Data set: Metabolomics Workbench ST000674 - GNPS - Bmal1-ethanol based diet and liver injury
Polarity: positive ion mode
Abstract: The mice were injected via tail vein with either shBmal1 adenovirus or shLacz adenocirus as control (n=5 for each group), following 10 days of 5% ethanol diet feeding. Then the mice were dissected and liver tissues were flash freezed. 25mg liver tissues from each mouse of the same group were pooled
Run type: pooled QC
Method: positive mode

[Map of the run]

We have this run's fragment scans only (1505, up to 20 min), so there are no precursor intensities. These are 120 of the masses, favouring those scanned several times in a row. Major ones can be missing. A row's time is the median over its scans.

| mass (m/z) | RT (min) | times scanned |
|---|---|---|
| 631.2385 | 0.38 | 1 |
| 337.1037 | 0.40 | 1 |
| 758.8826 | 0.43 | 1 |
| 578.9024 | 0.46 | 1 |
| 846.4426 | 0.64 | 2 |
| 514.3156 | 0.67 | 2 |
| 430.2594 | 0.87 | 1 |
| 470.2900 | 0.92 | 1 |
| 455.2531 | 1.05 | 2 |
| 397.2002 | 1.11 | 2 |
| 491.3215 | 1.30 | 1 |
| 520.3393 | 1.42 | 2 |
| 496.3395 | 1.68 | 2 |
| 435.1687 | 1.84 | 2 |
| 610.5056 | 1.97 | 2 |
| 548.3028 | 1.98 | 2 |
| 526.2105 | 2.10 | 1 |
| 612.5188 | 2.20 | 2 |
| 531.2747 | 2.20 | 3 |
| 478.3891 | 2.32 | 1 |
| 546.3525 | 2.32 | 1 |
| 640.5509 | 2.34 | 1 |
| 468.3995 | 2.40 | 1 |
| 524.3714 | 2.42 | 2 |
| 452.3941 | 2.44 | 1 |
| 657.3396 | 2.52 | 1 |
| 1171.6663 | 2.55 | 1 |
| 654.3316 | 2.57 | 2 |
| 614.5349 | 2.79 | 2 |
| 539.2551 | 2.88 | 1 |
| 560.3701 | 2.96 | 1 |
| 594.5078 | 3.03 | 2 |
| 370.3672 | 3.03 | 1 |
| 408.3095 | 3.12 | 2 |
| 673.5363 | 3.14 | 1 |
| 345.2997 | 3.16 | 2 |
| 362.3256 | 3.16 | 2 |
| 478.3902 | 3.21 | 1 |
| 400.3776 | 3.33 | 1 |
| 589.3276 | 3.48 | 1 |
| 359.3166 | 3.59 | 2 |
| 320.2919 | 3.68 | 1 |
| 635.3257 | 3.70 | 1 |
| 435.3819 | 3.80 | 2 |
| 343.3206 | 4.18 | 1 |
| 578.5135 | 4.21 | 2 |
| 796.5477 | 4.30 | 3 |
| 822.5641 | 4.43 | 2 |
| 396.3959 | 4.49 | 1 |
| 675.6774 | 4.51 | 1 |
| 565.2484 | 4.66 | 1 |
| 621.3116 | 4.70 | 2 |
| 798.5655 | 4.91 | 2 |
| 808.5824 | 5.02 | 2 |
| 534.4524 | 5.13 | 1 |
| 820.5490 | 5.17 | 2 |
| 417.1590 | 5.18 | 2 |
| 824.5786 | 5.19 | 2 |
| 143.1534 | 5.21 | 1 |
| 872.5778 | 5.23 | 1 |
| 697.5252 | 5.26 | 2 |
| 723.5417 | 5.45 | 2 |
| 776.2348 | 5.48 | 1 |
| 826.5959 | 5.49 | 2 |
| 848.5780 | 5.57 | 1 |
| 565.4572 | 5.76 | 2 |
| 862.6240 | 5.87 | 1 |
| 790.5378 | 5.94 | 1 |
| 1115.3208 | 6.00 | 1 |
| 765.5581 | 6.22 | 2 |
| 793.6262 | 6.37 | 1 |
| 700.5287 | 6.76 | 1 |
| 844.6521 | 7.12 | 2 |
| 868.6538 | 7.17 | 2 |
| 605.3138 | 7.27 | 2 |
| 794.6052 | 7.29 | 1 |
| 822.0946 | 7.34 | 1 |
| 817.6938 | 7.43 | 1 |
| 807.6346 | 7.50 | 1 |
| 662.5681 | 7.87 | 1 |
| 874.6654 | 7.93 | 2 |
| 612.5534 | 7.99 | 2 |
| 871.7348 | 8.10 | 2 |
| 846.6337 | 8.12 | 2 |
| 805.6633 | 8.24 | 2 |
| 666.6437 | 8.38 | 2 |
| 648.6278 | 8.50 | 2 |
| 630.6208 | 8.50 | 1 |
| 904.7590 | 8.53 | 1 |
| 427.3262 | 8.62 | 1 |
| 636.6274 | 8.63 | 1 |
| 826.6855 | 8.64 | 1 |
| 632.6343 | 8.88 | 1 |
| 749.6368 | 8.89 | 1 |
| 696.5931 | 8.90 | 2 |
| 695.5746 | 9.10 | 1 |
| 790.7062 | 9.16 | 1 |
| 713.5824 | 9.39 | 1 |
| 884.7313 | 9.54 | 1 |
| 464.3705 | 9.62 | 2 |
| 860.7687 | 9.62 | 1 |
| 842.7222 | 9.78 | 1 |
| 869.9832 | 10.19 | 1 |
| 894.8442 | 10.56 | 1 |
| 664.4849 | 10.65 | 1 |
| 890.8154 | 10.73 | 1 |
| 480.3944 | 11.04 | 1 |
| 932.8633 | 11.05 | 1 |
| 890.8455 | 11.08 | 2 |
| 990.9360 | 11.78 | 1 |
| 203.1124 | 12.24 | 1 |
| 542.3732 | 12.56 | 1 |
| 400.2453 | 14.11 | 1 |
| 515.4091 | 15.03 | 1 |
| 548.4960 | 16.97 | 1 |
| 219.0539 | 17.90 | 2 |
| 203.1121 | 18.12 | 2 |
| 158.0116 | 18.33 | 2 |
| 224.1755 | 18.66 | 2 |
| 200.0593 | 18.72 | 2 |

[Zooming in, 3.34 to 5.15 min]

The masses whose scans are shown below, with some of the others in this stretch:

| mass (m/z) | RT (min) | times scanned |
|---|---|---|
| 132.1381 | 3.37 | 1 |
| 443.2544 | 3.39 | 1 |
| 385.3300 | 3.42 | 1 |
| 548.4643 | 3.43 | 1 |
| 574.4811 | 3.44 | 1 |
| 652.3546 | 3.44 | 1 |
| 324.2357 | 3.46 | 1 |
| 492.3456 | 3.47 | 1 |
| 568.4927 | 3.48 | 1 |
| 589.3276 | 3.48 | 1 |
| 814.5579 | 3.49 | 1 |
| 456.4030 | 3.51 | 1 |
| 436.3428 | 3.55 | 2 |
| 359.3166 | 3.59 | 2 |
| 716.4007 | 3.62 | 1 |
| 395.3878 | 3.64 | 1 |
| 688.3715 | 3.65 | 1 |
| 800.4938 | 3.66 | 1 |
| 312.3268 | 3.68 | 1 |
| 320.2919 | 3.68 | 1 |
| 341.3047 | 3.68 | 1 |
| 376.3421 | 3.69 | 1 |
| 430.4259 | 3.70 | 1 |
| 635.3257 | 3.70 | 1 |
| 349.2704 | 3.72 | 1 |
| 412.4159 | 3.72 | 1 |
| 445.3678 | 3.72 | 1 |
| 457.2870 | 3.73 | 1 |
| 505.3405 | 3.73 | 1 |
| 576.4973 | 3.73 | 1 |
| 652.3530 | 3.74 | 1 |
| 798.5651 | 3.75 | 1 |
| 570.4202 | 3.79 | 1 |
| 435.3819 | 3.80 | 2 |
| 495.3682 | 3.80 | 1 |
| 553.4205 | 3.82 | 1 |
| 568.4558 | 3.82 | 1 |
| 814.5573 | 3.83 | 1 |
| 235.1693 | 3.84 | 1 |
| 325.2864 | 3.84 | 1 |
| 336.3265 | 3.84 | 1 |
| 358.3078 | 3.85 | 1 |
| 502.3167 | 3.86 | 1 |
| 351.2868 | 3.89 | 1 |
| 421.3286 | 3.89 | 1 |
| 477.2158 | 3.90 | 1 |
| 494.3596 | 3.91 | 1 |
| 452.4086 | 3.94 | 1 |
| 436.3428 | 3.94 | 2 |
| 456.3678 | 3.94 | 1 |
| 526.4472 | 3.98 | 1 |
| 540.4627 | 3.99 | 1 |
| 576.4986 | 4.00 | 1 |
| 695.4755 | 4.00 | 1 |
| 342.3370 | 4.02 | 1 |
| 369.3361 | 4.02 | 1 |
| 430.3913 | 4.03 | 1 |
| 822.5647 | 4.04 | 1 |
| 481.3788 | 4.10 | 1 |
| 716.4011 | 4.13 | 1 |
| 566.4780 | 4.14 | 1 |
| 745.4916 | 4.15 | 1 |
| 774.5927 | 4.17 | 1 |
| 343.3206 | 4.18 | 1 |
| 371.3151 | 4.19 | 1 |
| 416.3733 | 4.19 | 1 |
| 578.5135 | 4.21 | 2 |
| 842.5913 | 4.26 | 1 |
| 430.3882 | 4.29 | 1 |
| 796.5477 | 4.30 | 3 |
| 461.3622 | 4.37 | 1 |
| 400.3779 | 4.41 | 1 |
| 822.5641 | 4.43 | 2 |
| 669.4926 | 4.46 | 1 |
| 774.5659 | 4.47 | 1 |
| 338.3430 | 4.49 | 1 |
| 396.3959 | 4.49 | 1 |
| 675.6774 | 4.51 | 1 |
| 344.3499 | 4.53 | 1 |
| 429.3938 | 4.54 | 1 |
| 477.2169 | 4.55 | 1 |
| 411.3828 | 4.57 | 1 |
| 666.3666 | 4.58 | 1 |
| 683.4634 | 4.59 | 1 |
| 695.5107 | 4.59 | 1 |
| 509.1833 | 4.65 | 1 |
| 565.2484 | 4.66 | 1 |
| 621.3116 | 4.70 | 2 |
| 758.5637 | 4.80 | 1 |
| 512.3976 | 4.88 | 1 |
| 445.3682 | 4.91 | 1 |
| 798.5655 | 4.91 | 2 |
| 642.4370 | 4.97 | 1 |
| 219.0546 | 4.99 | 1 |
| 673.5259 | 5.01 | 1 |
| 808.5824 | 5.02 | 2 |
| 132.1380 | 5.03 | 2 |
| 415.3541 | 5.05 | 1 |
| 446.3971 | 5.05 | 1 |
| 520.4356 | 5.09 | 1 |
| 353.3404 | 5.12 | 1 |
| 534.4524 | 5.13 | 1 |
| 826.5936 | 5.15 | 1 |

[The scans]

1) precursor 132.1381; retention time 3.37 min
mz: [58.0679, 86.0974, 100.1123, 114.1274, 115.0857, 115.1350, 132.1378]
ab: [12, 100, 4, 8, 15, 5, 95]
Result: Ion C7H18NO+, likely [M+H]+ of C7H17NO; structure open. (p = 0.92). Class: Organonitrogen compounds.
Peak formulas, by exact mass: m/z 132.1378 C7H18NO+ (precursor); m/z 114.1274 C7H16N+; m/z 100.1123 C6H14N+; m/z 86.0974 C5H12N+

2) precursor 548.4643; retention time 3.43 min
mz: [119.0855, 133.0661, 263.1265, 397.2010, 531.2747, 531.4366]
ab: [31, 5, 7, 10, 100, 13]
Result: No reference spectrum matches. No formula scored well. Neutral losses: NH3 to 531.4366. Fragments with one fitting formula: 119.0855 C9H11+.

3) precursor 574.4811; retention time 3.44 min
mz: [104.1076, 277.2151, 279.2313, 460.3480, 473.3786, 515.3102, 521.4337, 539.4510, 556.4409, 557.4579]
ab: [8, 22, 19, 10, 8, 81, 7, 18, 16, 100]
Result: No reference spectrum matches. No formula scored well. Neutral losses: NH3 to 557.4579. Fragments with one fitting formula: 104.1076 C5H14NO+.

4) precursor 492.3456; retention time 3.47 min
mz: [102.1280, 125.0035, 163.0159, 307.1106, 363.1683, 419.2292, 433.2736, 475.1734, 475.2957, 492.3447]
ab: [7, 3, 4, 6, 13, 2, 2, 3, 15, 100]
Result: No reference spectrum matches. No formula scored well. Neutral losses: C3H9N to 433.2736. Fragments with one fitting formula: 102.1280 C6H16N+.

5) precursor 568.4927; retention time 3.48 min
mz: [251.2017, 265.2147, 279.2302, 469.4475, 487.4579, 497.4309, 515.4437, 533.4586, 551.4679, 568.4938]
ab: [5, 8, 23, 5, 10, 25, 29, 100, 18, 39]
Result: Best ion formula, uncertain: C34H66NO5+. (p = 0.58).
Peak formulas, by exact mass: m/z 568.4938 C34H66NO5+ (precursor); m/z 551.4679 C34H63O5+; m/z 533.4586 C34H61O4+; m/z 515.4437 C34H59O3+; m/z 251.2017 C16H27O2+

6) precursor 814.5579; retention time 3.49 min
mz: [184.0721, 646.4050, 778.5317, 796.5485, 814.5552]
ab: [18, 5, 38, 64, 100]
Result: Best ion formula, uncertain: C44H81NO10P+. (p = 0.83). Class: Glycerophospholipids.
Peak formulas, by exact mass: m/z 814.5552 C44H81NO10P+ (precursor); m/z 796.5485 C44H79NO9P+; m/z 646.4050 C33H61NO9P+

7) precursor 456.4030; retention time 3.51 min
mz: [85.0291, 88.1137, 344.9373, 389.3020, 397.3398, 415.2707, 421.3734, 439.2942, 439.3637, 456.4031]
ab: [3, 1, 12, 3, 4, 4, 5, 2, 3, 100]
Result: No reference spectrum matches. No formula scored well. Fragments with one fitting formula: 85.0291 C4H5O2+.

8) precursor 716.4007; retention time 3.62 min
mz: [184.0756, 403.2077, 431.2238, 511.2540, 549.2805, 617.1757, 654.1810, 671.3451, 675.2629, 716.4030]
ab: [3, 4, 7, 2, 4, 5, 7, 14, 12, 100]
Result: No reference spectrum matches. No formula scored well. Neutral losses: C2H7N to 671.3451.

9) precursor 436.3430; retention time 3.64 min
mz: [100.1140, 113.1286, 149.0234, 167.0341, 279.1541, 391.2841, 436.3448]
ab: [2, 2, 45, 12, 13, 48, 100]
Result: Ion C26H46NO4+, likely [M+NH4]+ of C26H42O4; structure open. (p = 0.94). Class: Benzene and substituted derivatives.
Peak formulas, by exact mass: m/z 436.3448 C26H46NO4+ (precursor); m/z 391.2841 C24H39O4+; m/z 167.0341 C8H7O4+; m/z 149.0234 C8H5O3+

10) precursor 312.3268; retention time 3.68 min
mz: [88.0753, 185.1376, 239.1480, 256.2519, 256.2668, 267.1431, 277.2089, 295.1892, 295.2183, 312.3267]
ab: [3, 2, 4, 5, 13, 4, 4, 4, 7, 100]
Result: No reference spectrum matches. No formula scored well. Fragments with one fitting formula: 88.0753 C4H10NO+.

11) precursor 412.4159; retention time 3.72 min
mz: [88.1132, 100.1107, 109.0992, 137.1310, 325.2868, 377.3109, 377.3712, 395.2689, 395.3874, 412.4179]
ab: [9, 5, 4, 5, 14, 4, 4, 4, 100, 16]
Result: Best ion formula, uncertain: C26H54NO2+. This scan alone may not settle the call. (p = 0.82).
Peak formulas, by exact mass: m/z 412.4179 C26H54NO2+ (precursor); m/z 395.3874 C26H51O2+

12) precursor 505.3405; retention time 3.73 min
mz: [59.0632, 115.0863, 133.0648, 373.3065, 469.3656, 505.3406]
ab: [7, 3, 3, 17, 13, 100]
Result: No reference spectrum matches. No formula scored well. Neutral losses: HCl to 469.3656. Fragments with one fitting formula: 115.0863 C5H11N2O+.

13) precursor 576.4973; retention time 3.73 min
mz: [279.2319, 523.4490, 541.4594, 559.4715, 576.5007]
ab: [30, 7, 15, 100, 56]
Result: Ion C36H66NO4+, likely [M+NH4]+ of C36H62O4; structure open. (p = 0.95).
Peak formulas, by exact mass: m/z 576.5007 C36H66NO4+ (precursor); m/z 559.4715 C36H63O4+; m/z 541.4594 C36H61O3+; m/z 523.4490 C36H59O2+; m/z 279.2319 C18H31O2+

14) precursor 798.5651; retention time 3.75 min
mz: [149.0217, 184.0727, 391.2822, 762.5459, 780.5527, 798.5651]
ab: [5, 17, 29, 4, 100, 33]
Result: Ion C44H81NO9P+, likely [M+H]+ of C44H80NO9P; structure open. (p = 0.91). Class: Glycerophospholipids.
Peak formulas, by exact mass: m/z 798.5651 C44H81NO9P+ (precursor); m/z 780.5527 C44H79NO8P+; m/z 762.5459 C44H77NO7P+; m/z 391.2822 C24H39O4+; m/z 184.0727 C5H15NO4P+

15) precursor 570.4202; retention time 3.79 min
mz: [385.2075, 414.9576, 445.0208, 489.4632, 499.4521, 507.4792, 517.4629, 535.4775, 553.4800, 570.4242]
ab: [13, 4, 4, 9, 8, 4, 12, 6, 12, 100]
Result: Best ion formula, uncertain: C28H60NO10+. This spectrum alone may not be enough to confirm it.

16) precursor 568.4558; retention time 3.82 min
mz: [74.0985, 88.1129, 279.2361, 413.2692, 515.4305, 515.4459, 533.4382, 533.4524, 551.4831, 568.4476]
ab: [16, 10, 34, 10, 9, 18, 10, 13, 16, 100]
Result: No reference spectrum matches. No formula scored well. Fragments with one fitting formula: 88.1129 C5H14N+.

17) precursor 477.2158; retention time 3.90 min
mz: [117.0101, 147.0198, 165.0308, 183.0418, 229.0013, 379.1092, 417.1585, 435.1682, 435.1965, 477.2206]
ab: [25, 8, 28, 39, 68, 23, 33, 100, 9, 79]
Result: Best ion formula, uncertain: C22H39O7P2+. (p = 0.74).
Peak formulas, by exact mass: m/z 477.2206 C22H39O7P2+ (precursor); m/z 435.1682 C19H33O7P2+; m/z 417.1585 C19H31O6P2+; m/z 379.1092 C15H25O7P2+; m/z 229.0013 C5H11O6P2+; m/z 165.0308 C5H10O4P+; m/z 147.0198 C5H8O3P+

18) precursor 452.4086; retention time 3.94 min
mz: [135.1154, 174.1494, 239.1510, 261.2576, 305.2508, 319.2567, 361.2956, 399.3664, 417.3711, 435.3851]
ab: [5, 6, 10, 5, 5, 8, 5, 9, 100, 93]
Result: Ion C28H54NO3+, likely [M+NH4]+ of C28H50O3; structure open. (p = 0.75).
Peak formulas, by exact mass: m/z 435.3851 C28H51O3+; m/z 417.3711 C28H49O2+; m/z 261.2576 C19H33+; m/z 174.1494 C9H20NO2+
Chance of each structure for C28H50O3 [M+NH4]+: 15-(5-nonylfuran-2-yl)pentadecanoic acid, CCCCCCCCCc1ccc(CCCCCCCCCCCCCCC(=O)O)o1, p=0.40; none of these, p=0.60

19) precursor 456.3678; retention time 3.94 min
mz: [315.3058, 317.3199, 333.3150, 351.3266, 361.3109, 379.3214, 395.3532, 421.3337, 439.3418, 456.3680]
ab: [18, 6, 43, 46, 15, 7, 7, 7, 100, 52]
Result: Ion C26H50NO5+, likely [M+NH4]+ of C26H46O5; structure open. (p = 0.98). Class: Fatty Acyls.
Peak formulas, by exact mass: m/z 456.3680 C26H50NO5+ (precursor); m/z 439.3418 C26H47O5+; m/z 421.3337 C26H45O4+; m/z 395.3532 C25H47O3+; m/z 379.3214 C24H43O3+; m/z 361.3109 C24H41O2+; m/z 351.3266 C23H43O2+; m/z 333.3150 C23H41O+; m/z 317.3199 C23H41+; m/z 315.3058 C23H39+
Chance of each structure for C26H46O5 [M+NH4]+: CCCCCCCCCCCCCCCCCC=C1CC(CO)(COC(C)=O)OC1=O, p=0.46; none of these, p=0.54

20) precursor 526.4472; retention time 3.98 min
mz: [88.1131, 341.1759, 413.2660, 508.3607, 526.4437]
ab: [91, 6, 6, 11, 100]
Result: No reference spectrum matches. Ranked ion formulas (unconfirmed): C31H60NO5+, score 0.37. Fragments with one fitting formula: 88.1131 C5H14N+.

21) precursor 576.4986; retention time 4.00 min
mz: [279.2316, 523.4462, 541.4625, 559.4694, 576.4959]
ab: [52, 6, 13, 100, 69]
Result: Ion C36H66NO4+, likely [M+NH4]+ of C36H62O4; structure open. (p = 0.98). Class: Fatty Acyls.
Peak formulas, by exact mass: m/z 576.4959 C36H66NO4+ (precursor); m/z 559.4694 C36H63O4+; m/z 541.4625 C36H61O3+; m/z 279.2316 C18H31O2+

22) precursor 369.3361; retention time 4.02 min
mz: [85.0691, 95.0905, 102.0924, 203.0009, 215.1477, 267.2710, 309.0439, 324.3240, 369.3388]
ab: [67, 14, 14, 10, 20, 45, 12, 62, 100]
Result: Best ion formula, uncertain: C23H45O3+.

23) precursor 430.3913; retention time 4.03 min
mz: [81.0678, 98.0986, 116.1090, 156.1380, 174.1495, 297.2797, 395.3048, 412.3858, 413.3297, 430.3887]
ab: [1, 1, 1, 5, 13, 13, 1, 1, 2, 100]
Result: Ion C25H52NO4+, likely [M+H]+ of C25H51NO4; structure open. (p = 0.98). Class: Fatty Acyls.
Peak formulas, by exact mass: m/z 430.3887 C25H52NO4+ (precursor); m/z 297.2797 C19H37O2+; m/z 174.1495 C9H20NO2+; m/z 156.1380 C9H18NO+
Chance of each structure for C25H51NO4 [M+H]+: CCCCCCCCCCCCCCCC(=O)OC(C)CN(CC(C)O)CC(C)O (in silico), p=0.17; none of these, p=0.83

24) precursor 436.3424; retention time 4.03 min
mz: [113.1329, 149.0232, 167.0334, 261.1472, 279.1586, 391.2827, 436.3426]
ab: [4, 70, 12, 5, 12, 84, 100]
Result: Ion C26H46NO4+, likely [M+NH4]+ of C26H42O4; structure open. (p = 0.94). Class: Benzene and substituted derivatives.
Peak formulas, by exact mass: m/z 436.3426 C26H46NO4+ (precursor); m/z 391.2827 C24H39O4+; m/z 279.1586 C16H23O4+; m/z 167.0334 C8H7O4+; m/z 149.0232 C8H5O3+; m/z 113.1329 C8H17+

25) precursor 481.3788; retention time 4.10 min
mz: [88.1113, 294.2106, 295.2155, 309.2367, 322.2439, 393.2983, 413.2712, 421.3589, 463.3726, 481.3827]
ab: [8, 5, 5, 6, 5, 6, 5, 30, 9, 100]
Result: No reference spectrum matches. No formula scored well. Neutral losses: C2H4O2 to 421.3589. Fragments with one fitting formula: 88.1113 C5H14N+.

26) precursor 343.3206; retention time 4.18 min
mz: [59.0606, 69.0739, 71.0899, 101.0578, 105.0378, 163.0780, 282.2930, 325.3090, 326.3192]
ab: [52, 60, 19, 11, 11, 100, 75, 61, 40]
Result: Ion C21H43O3+, likely [M+H]+ of C21H42O3; structure open.

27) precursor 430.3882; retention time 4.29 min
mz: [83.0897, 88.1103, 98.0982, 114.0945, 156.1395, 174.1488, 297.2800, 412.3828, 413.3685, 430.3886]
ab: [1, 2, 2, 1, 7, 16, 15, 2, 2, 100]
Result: Ion C25H52NO4+, likely [M+H]+ of C25H51NO4; structure open. (p = 0.97). Class: Fatty Acyls.
Peak formulas, by exact mass: m/z 430.3886 C25H52NO4+ (precursor); m/z 297.2800 C19H37O2+; m/z 174.1488 C9H20NO2+; m/z 156.1395 C9H18NO+
Chance of each structure for C25H51NO4 [M+H]+: CCCCCCCCCCCCCCCC(=O)OC(C)CN(CC(C)O)CC(C)O (in silico), p=0.17; none of these, p=0.83

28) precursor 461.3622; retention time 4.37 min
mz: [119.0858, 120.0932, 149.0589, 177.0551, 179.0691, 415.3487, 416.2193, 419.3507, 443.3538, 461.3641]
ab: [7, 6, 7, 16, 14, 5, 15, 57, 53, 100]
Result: Composition C29H49O4+; not identified further. (p = 0.99). Class: Prenol lipids.
Peak formulas, by exact mass: m/z 461.3641 C29H49O4+ (precursor); m/z 443.3538 C29H47O3+; m/z 419.3507 C27H47O3+; m/z 177.0551 C10H9O3+; m/z 149.0589 C9H9O2+; m/z 120.0932 C9H12+•; m/z 119.0858 C9H11+
Chance of each structure for C29H48O4 [M+H]+: Cc1c(C)c2c(c(C(=O)O)c1O)CCC(C)(CCCC(C)CCCC(C)CCCC(C)C)O2, p=0.27; Cc1c(O)c(C)c(C(=O)O)c2c1CCC(C)(CCCC(C)CCCC(C)CCCC(C)C)O2, p=0.23; Cc1c(O)c(C(=O)O)c(C)c2c1CCC(C)(CCCC(C)CCCC(C)CCCC(C)C)O2 (in silico), p=0.05; CCCCCCCCCCCCCCCCC1(C)CCc2c(c(C)c(C)c(O)c2C(=O)O)O1, p=0.04; none of these, p=0.41

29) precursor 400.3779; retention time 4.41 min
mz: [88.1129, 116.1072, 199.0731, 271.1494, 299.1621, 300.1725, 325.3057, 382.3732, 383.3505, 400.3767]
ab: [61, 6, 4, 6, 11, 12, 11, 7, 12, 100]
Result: Ion C24H50NO3+, likely [M+H]+ of C24H49NO3; structure open. (p = 0.92). Class: Fatty Acyls.
Peak formulas, by exact mass: m/z 400.3767 C24H50NO3+ (precursor); m/z 383.3505 C24H47O3+; m/z 116.1072 C6H14NO+; m/z 88.1129 C5H14N+
Chance of each structure for C24H49NO3 [M+H]+: N,N-bis(3-hydroxypropyl)octadecanamide, CCCCCCCCCCCCCCCCCC(=O)N(CCCO)CCCO, p=0.10; N,N-bis(2-hydroxypropyl)octadecanamide, CCCCCCCCCCCCCCCCCC(=O)N(CC(C)O)CC(C)O, p=0.04; none of these, p=0.86

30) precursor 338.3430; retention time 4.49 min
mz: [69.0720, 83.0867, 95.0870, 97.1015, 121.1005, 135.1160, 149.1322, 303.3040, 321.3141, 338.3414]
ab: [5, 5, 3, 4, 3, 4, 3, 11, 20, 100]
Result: Composition C22H44NO+; not identified further. (p = 1.00). Class: Fatty Acyls.
Peak formulas, by exact mass: m/z 338.3414 C22H44NO+ (precursor); m/z 321.3141 C22H41O+; m/z 303.3040 C22H39+; m/z 149.1322 C11H17+; m/z 135.1160 C10H15+; m/z 121.1005 C9H13+; m/z 97.1015 C7H13+

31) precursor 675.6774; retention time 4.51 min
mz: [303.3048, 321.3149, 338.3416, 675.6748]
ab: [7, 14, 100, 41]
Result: Composition C44H87N2O2+; not identified further. (p = 0.98). Class: Fatty Acyls.
Peak formulas, by exact mass: m/z 675.6748 C44H87N2O2+ (precursor); m/z 338.3416 C22H44NO+; m/z 321.3149 C22H41O+; m/z 303.3048 C22H39+

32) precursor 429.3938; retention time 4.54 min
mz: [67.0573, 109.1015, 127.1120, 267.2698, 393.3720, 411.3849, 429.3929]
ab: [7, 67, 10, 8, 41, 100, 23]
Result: Ion C26H53O4+, likely [M+H]+ of C26H52O4; structure open. (p = 1.00). Class: Fatty Acyls.
Peak formulas, by exact mass: m/z 429.3929 C26H53O4+ (precursor); m/z 411.3849 C26H51O3+; m/z 393.3720 C26H49O2+; m/z 267.2698 C18H35O+; m/z 127.1120 C8H15O+; m/z 109.1015 C8H13+

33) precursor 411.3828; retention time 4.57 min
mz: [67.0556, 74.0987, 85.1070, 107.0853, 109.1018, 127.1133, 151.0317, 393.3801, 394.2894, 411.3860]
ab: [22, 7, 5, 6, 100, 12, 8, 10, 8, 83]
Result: Comes out with scan 32, and together they fit one molecule, C26H52O4, as [M+H]+ there and [M+H-H2O]+ here. That would make the ion C26H51O3+.
Peak formulas, by exact mass: m/z 411.3860 C26H51O3+ (precursor); m/z 109.1018 C8H13+; m/z 107.0853 C8H11+

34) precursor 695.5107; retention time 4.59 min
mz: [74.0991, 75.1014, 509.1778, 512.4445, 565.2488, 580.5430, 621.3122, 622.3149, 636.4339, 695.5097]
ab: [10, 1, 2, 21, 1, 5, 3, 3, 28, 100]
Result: Ion C37H73N2NaO6P+, likely [M+Na]+ of C37H73N2O6P; structure open. (p = 0.97). Class: Sphingolipids.
Peak formulas, by exact mass: m/z 695.5097 C37H73N2NaO6P+ (precursor); m/z 636.4339 C34H64NNaO6P+

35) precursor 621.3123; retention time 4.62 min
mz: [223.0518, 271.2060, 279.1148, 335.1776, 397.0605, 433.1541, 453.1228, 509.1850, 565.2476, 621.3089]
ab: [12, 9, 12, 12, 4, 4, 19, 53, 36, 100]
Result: Ion C33H51O7P2+, likely [M+H]+ of C33H50O7P2; structure open. (p = 0.95). Class: Benzene and substituted derivatives.
Peak formulas, by exact mass: m/z 621.3089 C33H51O7P2+ (precursor); m/z 565.2476 C29H43O7P2+; m/z 509.1850 C25H35O7P2+; m/z 453.1228 C21H27O7P2+; m/z 433.1541 C19H31O7P2+; m/z 397.0605 C17H19O7P2+; m/z 279.1148 C15H20O3P+; m/z 271.2060 C19H27O+; m/z 223.0518 C11H12O3P+

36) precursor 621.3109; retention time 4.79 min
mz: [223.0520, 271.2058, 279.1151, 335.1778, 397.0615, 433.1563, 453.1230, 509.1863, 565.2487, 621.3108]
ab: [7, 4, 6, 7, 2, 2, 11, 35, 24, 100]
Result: Ion C33H51O7P2+, likely [M+H]+ of C33H50O7P2; structure open. (p = 0.94). Class: Benzene and substituted derivatives.
Peak formulas, by exact mass: m/z 621.3108 C33H51O7P2+ (precursor); m/z 565.2487 C29H43O7P2+; m/z 509.1863 C25H35O7P2+; m/z 453.1230 C21H27O7P2+; m/z 433.1563 C19H31O7P2+; m/z 397.0615 C17H19O7P2+; m/z 279.1151 C15H20O3P+; m/z 271.2058 C19H27O+; m/z 223.0520 C11H12O3P+

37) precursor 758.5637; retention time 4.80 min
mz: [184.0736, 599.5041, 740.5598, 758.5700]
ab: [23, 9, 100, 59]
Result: Probably PC 34:2, C42H80NO8P, as [M+H]+. (p = 0.84).
Peak formulas, by exact mass: m/z 758.5700 C42H81NO8P+ (precursor); m/z 740.5598 C42H79NO7P+; m/z 599.5041 C39H67O4+; m/z 184.0736 C5H15NO4P+

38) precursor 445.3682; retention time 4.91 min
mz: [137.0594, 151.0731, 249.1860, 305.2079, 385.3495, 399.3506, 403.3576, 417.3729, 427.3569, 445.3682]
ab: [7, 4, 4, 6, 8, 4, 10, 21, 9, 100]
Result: Composition C29H49O3+; not identified further. (p = 0.97).
Peak formulas, by exact mass: m/z 445.3682 C29H49O3+ (precursor); m/z 427.3569 C29H47O2+; m/z 417.3729 C28H49O2+; m/z 403.3576 C27H47O2+; m/z 385.3495 C27H45O+; m/z 249.1860 C16H25O2+; m/z 137.0594 C8H9O2+
Chance of each structure for C29H48O3 [M+H]+: CC(=O)Oc1cc(C)c2c(c1)CCC(C)(CCCC(C)CCCC(C)CCCC(C)C)O2, p=0.10; CC(=CCC1=C(C)C(=O)C2(C)OC2(C)C1=O)CCCC(C)CCCC(C)CCCC(C)C, p=0.04; none of these, p=0.86

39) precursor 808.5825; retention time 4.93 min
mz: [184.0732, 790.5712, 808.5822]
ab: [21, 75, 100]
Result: Ion C46H83NO8P+, likely [M+H]+ of C46H82NO8P; structure open. (p = 0.80). Class: Glycerophospholipids.
Peak formulas, by exact mass: m/z 808.5822 C46H83NO8P+ (precursor); m/z 790.5712 C46H81NO7P+; m/z 184.0732 C5H15NO4P+

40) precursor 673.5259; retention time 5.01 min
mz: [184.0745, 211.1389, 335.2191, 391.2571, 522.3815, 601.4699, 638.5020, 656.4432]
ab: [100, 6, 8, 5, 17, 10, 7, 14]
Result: Fragments are those of a sphingomyelin. Mass fits SM 32:2;O2, C37H73N2O6P, as [M+H]+.
Peak formulas, by exact mass: m/z 601.4699 C33H66N2O5P+; m/z 184.0745 C5H15NO4P+

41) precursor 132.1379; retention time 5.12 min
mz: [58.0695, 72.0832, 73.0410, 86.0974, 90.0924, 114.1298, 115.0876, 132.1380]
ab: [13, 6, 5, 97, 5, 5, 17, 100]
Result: Ion C7H18NO+, likely [M+H]+ of C7H17NO; structure open. (p = 0.92). Class: Organonitrogen compounds.
Peak formulas, by exact mass: m/z 132.1380 C7H18NO+ (precursor); m/z 90.0924 C4H12NO+; m/z 86.0974 C5H12N+

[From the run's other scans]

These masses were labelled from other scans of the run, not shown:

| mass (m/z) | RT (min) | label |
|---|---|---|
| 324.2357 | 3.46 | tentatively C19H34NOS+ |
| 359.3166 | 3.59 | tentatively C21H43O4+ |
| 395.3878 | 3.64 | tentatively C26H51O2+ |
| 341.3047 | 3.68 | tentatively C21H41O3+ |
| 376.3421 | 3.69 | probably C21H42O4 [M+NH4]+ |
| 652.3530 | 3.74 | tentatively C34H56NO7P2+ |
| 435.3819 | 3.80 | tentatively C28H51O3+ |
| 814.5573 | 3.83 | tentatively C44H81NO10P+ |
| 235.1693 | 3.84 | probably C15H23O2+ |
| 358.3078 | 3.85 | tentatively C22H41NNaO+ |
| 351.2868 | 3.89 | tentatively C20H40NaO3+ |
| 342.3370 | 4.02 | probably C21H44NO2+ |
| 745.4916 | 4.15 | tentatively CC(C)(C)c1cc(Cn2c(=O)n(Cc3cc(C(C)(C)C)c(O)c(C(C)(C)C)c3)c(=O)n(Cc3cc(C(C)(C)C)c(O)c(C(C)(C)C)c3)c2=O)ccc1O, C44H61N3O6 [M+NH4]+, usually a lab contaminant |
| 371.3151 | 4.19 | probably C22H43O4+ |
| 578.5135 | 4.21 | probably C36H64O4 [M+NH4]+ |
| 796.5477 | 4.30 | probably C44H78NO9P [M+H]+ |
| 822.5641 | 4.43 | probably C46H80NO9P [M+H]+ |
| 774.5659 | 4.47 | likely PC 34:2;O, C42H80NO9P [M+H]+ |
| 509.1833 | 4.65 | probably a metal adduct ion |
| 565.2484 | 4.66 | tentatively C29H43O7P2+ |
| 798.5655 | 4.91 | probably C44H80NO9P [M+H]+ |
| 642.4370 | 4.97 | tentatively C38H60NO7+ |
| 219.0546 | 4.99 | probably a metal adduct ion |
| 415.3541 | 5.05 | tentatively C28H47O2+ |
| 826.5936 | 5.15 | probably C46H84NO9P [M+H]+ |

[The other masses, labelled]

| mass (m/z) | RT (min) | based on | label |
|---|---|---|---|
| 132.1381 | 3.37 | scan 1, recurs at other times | probably C7H17NO [M+H]+ (perhaps background, or a peak's tail) |
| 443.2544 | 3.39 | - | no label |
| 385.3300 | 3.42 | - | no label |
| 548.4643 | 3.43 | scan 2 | no label |
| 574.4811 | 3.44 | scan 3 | no label |
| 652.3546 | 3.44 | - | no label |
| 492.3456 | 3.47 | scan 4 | no label |
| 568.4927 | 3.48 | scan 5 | tentatively C34H66NO5+ |
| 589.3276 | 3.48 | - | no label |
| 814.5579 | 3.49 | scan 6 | tentatively C44H81NO10P+ |
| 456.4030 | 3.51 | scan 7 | no label |
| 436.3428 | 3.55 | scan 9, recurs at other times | probably C26H42O4 [M+NH4]+ (perhaps background, or a peak's tail) |
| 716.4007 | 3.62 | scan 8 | no label |
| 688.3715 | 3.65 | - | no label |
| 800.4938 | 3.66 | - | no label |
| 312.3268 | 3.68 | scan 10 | no label |
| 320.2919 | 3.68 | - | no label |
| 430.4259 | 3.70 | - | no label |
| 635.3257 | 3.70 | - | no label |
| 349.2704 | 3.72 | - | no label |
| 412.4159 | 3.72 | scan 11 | tentatively C26H54NO2+ |
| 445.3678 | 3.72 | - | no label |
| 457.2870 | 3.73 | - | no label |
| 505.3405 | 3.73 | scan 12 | no label |
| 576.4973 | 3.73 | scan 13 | probably C36H62O4 [M+NH4]+ |
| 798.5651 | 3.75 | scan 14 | probably C44H80NO9P [M+H]+ |
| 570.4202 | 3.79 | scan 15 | tentatively C28H60NO10+ |
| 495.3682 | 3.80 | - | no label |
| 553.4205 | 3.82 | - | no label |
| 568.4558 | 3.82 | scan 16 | no label |
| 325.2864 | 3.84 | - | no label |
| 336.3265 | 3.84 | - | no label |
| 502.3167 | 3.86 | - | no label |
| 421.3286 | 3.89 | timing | probably [M+H-H2O]+ of the molecule that gives 456.3678 (C26H46O5) |
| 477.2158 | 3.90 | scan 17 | tentatively C22H39O7P2+ |
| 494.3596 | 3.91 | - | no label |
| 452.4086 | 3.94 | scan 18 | probably C28H50O3 [M+NH4]+ |
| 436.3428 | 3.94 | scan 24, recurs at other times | probably C26H42O4 [M+NH4]+ (perhaps background, or a peak's tail) |
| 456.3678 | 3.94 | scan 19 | probably C26H46O5 [M+NH4]+ |
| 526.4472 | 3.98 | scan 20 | no label |
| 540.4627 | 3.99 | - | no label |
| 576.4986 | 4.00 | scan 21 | probably C36H62O4 [M+NH4]+ |
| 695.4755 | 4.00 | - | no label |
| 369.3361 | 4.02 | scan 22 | tentatively C23H45O3+ |
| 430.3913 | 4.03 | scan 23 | probably C25H51NO4 [M+H]+ |
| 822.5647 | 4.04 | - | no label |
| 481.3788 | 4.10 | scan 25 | no label |
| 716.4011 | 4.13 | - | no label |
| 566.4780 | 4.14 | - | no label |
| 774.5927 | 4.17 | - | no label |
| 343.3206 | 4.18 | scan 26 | probably C21H42O3 [M+H]+ |
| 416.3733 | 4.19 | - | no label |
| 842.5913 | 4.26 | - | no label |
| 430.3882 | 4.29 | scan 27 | probably C25H51NO4 [M+H]+ |
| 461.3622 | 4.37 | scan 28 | C29H49O4+ |
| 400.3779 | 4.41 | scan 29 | probably C24H49NO3 [M+H]+ |
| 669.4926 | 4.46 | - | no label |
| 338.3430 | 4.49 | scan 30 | C22H44NO+ |
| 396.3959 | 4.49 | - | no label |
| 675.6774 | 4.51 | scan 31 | C44H87N2O2+ |
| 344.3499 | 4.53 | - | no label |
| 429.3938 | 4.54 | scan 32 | probably C26H52O4 [M+H]+ |
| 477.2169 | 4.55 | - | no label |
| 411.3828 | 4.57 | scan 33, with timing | probably [M+H-H2O]+ of the molecule that gives 429.3938 (C26H52O4) |
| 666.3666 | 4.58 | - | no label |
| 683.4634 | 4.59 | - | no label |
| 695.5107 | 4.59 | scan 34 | probably C37H73N2O6P [M+Na]+ |
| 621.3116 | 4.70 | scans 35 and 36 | probably C33H50O7P2 [M+H]+ |
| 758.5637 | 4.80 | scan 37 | likely PC 34:2, C42H80NO8P [M+H]+ |
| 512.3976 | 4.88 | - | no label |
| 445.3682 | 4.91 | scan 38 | C29H49O3+ |
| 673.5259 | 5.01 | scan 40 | SM 32:2;O2, C37H73N2O6P [M+H]+ |
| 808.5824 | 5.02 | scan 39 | probably C46H82NO8P [M+H]+ |
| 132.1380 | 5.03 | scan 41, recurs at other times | probably C7H17NO [M+H]+ (perhaps background, or a peak's tail) |
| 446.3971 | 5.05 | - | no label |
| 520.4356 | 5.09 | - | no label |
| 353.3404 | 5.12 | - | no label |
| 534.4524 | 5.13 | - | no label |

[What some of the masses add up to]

- At 3.94 min, 2 masses probably come from one molecule, C26H46O5: 456.3678 [M+NH4]+ and 421.3286 [M+H-H2O]+.
- At 4.54 min, 2 masses probably come from one molecule, C26H52O4: 429.3938 [M+H]+ and 411.3828 [M+H-H2O]+.